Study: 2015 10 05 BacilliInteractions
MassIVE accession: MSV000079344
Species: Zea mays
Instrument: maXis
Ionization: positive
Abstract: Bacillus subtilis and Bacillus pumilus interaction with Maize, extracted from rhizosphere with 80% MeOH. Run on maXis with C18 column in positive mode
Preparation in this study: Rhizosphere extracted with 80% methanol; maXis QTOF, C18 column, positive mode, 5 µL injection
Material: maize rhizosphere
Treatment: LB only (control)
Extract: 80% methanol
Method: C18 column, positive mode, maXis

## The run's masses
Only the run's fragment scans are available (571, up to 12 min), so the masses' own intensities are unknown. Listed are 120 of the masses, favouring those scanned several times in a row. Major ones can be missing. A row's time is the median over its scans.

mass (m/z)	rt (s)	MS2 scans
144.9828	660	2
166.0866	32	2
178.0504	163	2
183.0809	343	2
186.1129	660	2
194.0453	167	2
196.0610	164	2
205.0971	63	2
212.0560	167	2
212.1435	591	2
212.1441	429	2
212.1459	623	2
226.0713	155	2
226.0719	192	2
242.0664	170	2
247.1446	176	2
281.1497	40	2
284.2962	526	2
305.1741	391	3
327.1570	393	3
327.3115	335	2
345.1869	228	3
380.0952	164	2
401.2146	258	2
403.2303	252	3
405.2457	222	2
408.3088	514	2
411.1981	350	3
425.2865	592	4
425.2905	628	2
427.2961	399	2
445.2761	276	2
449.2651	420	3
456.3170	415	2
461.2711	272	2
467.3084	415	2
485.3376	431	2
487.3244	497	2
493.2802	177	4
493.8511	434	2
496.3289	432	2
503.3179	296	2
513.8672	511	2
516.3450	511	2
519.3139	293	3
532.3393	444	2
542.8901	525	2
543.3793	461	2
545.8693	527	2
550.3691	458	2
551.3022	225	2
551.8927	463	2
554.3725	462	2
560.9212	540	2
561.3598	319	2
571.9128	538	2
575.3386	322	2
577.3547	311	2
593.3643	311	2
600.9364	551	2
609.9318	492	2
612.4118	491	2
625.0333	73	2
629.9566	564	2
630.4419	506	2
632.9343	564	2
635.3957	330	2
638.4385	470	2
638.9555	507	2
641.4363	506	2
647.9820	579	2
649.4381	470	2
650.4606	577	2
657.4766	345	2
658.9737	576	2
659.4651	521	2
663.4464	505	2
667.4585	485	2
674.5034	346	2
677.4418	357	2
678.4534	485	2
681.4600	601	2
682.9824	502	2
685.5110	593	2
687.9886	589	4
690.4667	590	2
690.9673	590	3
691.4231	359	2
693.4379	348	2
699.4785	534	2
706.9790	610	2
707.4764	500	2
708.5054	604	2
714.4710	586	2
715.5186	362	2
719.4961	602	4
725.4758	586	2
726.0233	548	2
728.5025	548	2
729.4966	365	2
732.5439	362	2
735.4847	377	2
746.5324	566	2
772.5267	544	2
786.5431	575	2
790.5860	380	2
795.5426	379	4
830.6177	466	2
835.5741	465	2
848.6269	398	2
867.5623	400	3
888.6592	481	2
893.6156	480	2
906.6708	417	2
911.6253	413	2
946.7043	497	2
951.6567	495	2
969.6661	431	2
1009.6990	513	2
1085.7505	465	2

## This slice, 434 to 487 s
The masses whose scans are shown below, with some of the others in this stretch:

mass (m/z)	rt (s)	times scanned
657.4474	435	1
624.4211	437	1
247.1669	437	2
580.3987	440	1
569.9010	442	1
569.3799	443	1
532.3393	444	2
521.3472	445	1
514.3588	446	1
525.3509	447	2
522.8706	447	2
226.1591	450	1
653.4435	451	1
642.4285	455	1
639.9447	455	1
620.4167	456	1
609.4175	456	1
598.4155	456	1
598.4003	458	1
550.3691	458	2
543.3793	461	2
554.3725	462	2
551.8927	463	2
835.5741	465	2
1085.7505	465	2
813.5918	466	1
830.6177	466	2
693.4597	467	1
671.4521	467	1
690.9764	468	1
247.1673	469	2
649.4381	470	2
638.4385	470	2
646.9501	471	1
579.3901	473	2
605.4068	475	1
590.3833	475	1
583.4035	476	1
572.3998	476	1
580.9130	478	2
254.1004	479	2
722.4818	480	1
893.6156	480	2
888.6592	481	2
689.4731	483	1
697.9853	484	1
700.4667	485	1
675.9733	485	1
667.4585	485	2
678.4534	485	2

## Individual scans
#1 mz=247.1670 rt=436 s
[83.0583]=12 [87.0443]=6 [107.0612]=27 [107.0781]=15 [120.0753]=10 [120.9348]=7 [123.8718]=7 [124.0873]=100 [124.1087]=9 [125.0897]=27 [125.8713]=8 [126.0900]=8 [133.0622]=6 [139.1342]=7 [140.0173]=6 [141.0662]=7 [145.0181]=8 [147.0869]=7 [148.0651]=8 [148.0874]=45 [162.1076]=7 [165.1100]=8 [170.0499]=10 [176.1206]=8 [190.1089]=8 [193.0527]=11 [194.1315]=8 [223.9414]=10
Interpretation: Ion formula probably C12H19N6+. The call may need more than this one scan. Estimated probability 0.80.
Peak formulas, by exact mass:
m/z 107.0612 C6H7N2+
m/z 124.0873 C6H10N3+
m/z 148.0874 C8H10N3+
m/z 190.1089 C9H12N5+

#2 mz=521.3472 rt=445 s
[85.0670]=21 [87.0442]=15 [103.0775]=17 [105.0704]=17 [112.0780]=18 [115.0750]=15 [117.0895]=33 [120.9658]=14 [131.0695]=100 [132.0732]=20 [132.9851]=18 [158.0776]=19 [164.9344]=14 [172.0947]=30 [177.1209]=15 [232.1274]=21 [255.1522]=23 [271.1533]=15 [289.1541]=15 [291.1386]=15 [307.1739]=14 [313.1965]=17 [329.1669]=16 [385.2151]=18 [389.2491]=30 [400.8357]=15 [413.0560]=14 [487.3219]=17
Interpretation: Small ions: 105.0704 C8H9+, 87.0442 C4H7O2+.

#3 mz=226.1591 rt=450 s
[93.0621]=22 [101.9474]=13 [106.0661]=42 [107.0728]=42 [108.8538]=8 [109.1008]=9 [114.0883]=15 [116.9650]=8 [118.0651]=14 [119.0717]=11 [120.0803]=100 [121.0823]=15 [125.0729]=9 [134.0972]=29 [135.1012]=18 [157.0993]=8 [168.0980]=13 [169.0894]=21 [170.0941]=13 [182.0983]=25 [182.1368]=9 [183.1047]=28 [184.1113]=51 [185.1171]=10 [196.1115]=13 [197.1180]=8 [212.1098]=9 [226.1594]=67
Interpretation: Composition C16H20N+; not identified further. Estimated probability 1.00.
Peak formulas, by exact mass:
m/z 106.0661 C7H8N+
m/z 109.1008 C8H13+
m/z 118.0651 C8H8N+
m/z 120.0803 C8H10N+
m/z 134.0972 C9H12N+
m/z 184.1113 C13H14N+
m/z 196.1115 C14H14N+
m/z 226.1594 C16H20N+ (precursor)

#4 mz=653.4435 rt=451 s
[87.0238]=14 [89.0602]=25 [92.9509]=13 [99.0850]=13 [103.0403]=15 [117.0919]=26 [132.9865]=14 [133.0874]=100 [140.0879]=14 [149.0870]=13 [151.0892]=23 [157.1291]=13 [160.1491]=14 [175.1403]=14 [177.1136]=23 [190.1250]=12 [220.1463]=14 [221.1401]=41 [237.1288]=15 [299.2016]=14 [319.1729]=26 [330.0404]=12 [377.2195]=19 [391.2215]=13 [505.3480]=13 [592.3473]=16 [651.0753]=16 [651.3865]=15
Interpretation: Small ions: 117.0919 C6H13O2+, 89.0602 C4H9O2+. Possible markers: 89.0602 (polyethylene glycol unit).

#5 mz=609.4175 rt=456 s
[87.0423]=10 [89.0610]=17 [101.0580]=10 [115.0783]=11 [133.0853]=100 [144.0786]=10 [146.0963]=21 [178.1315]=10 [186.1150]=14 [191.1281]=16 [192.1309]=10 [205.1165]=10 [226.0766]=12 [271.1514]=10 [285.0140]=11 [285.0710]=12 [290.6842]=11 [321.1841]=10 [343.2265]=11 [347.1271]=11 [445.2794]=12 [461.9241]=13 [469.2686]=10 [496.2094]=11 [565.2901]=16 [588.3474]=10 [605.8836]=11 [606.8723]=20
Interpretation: Small ions: 146.0963 C10H12N+, 89.0610 C4H9O2+. Possible markers: 89.0610 (polyethylene glycol unit).

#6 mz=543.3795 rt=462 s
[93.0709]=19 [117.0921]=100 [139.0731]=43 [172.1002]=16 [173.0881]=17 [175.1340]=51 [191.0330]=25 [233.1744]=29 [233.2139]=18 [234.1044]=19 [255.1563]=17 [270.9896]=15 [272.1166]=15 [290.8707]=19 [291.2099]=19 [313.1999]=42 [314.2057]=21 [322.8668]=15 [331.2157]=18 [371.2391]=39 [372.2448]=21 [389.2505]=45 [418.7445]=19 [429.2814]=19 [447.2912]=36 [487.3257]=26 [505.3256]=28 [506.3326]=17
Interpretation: Small ions: 117.0921 C6H13O2+, 93.0709 C7H9+.

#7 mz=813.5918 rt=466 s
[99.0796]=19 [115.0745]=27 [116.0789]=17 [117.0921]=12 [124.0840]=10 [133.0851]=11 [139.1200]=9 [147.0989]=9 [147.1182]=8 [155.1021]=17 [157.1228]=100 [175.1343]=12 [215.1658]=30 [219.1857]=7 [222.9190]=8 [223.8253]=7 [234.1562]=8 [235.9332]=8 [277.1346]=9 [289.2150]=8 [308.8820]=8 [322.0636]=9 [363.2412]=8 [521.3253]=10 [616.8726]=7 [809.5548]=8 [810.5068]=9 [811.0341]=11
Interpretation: Small ions: 147.1182 C11H15+, 117.0921 C6H13O2+.

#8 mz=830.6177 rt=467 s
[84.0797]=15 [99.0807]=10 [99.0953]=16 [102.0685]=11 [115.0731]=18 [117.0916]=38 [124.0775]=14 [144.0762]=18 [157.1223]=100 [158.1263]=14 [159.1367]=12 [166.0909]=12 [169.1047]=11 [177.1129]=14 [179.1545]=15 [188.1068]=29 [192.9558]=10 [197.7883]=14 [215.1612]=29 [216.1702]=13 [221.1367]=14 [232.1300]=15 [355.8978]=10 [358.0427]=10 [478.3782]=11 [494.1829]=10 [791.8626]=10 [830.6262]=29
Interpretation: Small ions: 144.0762 C5H10N3O2+, 84.0797 C5H10N+. Possible markers: 84.0797 (lysine or pipecolate immonium).

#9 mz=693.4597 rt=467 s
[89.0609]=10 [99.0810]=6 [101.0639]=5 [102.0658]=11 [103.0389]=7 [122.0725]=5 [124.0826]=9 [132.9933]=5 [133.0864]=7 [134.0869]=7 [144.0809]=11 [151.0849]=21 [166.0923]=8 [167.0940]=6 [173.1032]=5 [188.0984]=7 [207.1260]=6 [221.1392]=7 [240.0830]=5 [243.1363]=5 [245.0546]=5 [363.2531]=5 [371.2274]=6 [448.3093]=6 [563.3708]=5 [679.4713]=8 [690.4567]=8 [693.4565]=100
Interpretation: Small ions: 144.0809 C10H10N+, 103.0389 C4H7O3+, 89.0609 C4H9O2+. Possible markers: 89.0609 (polyethylene glycol unit).

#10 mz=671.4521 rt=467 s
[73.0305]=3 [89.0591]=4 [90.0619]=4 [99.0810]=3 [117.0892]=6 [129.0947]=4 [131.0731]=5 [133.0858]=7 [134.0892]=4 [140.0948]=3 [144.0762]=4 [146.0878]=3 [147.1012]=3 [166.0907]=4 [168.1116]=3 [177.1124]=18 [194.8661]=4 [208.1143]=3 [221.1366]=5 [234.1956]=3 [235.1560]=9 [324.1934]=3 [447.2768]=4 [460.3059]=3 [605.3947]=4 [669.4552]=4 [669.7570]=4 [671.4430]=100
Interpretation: Small ions: 144.0762 C5H10N3O2+, 89.0591 C4H9O2+. Possible markers: 89.0591 (polyethylene glycol unit).

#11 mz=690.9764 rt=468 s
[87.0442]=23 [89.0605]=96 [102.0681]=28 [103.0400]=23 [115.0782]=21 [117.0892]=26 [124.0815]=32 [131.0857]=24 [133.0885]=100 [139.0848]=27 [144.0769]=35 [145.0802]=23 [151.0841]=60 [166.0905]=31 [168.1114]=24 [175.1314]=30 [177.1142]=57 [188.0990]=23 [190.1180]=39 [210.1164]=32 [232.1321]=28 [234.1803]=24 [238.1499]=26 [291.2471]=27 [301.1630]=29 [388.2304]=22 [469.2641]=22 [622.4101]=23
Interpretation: Small ions: 131.0857 C10H11+, 89.0605 C4H9O2+, 87.0442 C4H7O2+. Possible markers: 89.0605 (polyethylene glycol unit).

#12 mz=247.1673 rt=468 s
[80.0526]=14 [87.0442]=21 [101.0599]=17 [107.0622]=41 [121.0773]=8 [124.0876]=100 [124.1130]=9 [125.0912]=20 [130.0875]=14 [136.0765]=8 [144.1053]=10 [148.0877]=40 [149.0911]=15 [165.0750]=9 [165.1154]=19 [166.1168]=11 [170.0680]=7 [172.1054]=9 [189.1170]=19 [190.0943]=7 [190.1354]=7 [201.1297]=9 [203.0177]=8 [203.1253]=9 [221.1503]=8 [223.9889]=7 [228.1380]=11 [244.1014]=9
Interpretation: Ion formula probably C12H19N6+. This scan alone may not settle the call. Some main peaks are unassigned, so the spectrum may be mixed.

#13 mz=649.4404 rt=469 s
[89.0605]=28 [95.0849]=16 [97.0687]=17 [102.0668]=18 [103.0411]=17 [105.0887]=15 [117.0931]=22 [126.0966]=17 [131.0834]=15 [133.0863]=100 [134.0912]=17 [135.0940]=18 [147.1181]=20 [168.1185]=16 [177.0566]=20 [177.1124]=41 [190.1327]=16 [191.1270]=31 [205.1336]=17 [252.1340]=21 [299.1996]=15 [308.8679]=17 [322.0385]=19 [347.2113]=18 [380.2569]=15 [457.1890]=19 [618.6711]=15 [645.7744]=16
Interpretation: Small ions: 147.1181 C11H15+, 89.0605 C4H9O2+. Possible markers: 89.0605 (polyethylene glycol unit).

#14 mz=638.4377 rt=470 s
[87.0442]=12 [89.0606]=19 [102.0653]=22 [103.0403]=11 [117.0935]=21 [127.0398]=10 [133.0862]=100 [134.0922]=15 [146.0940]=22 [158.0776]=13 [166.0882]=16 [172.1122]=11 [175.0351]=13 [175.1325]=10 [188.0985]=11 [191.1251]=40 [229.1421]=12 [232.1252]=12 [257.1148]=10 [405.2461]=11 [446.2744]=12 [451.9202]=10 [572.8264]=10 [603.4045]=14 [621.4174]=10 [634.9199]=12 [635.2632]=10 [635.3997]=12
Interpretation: Losses from the precursor: H2O + NH3 to 603.4045. Small ions: 172.1122 C12H14N+, 102.0653 C3H8N3O+, 89.0606 C4H9O2+, 87.0442 C4H7O2+. Possible markers: 89.0606 (polyethylene glycol unit).

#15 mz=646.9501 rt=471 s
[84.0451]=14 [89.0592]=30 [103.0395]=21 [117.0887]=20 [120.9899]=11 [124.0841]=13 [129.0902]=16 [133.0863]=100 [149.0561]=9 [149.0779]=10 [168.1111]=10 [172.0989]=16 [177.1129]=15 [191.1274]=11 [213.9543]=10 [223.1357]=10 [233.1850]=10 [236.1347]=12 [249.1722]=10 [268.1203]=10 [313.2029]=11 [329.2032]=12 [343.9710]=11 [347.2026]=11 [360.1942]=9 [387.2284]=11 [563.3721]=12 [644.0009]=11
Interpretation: Small ions: 103.0395 C4H7O3+, 89.0592 C4H9O2+, 84.0451 C4H6NO+. Possible markers: 89.0592 (polyethylene glycol unit).

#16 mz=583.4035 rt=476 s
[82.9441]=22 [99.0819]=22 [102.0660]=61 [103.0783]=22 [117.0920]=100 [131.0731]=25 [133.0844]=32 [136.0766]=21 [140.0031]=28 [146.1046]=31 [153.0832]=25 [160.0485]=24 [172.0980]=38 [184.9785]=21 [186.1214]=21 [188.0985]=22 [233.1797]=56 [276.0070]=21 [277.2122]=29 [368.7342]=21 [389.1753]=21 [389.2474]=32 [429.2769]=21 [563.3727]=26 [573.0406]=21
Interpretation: Small ions: 117.0920 C6H13O2+, 99.0819 C6H11O+.

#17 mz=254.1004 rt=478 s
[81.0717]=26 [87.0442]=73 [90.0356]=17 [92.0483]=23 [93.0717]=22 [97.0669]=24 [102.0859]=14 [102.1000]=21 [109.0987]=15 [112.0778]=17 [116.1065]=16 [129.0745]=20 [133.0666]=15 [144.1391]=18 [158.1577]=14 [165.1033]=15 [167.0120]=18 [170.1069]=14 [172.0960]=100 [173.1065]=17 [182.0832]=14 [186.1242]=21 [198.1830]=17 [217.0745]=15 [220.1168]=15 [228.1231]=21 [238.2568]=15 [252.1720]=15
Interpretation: Losses from the precursor: C6H10O5 to 92.0483. Small ions: 87.0442 C4H7O2+. Formula candidates: C12H16NO5+ 0.10.

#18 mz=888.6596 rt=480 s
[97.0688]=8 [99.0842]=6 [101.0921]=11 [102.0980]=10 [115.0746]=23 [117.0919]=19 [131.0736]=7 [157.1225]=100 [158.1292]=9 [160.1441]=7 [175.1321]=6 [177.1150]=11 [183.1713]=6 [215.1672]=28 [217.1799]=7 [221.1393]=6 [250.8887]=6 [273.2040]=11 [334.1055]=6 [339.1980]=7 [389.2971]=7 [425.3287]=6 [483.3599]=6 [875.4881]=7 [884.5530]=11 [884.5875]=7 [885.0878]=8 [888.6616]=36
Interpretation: Small ions: 160.1441 C7H18N3O+, 117.0919 C6H13O2+.

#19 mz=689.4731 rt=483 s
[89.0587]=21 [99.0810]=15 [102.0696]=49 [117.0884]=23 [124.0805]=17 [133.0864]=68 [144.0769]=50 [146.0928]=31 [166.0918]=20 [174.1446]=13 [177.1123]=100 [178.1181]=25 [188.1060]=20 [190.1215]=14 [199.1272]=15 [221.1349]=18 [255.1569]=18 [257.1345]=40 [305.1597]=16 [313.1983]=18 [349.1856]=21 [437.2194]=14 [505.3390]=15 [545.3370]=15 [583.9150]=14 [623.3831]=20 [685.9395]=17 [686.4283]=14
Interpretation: Small ions: 89.0587 C4H9O2+. Possible markers: 89.0587 (polyethylene glycol unit).

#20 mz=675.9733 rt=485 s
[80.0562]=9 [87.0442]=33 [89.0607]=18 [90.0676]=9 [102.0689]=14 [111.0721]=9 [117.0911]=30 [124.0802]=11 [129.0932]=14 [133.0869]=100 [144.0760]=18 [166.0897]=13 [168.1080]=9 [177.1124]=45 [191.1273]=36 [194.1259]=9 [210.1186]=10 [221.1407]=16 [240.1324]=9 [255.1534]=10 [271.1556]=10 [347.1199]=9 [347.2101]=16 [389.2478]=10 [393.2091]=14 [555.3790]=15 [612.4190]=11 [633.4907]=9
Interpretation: Small ions: 144.0760 C5H10N3O2+, 89.0607 C4H9O2+, 87.0442 C4H7O2+. Possible markers: 89.0607 (polyethylene glycol unit).

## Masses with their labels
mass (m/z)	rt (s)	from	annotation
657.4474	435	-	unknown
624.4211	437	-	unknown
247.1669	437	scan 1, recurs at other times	tentatively C12H19N6+ (perhaps background, or a peak's tail)
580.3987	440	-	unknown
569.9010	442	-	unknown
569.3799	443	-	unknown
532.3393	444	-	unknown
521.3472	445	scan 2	unknown
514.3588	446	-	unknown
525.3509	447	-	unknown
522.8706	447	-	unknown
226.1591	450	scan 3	C16H20N+
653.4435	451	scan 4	unknown
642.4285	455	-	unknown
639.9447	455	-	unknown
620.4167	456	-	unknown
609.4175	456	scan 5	unknown
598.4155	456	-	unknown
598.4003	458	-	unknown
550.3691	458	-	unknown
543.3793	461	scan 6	unknown
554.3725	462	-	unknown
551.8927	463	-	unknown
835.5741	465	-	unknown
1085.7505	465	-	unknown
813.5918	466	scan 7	unknown
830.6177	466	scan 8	unknown
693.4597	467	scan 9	unknown
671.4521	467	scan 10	unknown
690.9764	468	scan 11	unknown
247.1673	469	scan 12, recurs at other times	tentatively C12H19N6+ (the spectrum may be mixed) (perhaps background, or a peak's tail)
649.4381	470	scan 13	unknown
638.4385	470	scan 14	unknown
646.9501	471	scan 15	unknown
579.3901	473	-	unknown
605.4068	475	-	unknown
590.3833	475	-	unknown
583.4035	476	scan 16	unknown
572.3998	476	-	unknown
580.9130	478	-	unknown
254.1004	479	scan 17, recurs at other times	unknown (perhaps background, or a peak's tail)
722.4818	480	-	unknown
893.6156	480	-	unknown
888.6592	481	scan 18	unknown
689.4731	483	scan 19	unknown
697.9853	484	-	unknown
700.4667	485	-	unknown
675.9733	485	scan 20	unknown
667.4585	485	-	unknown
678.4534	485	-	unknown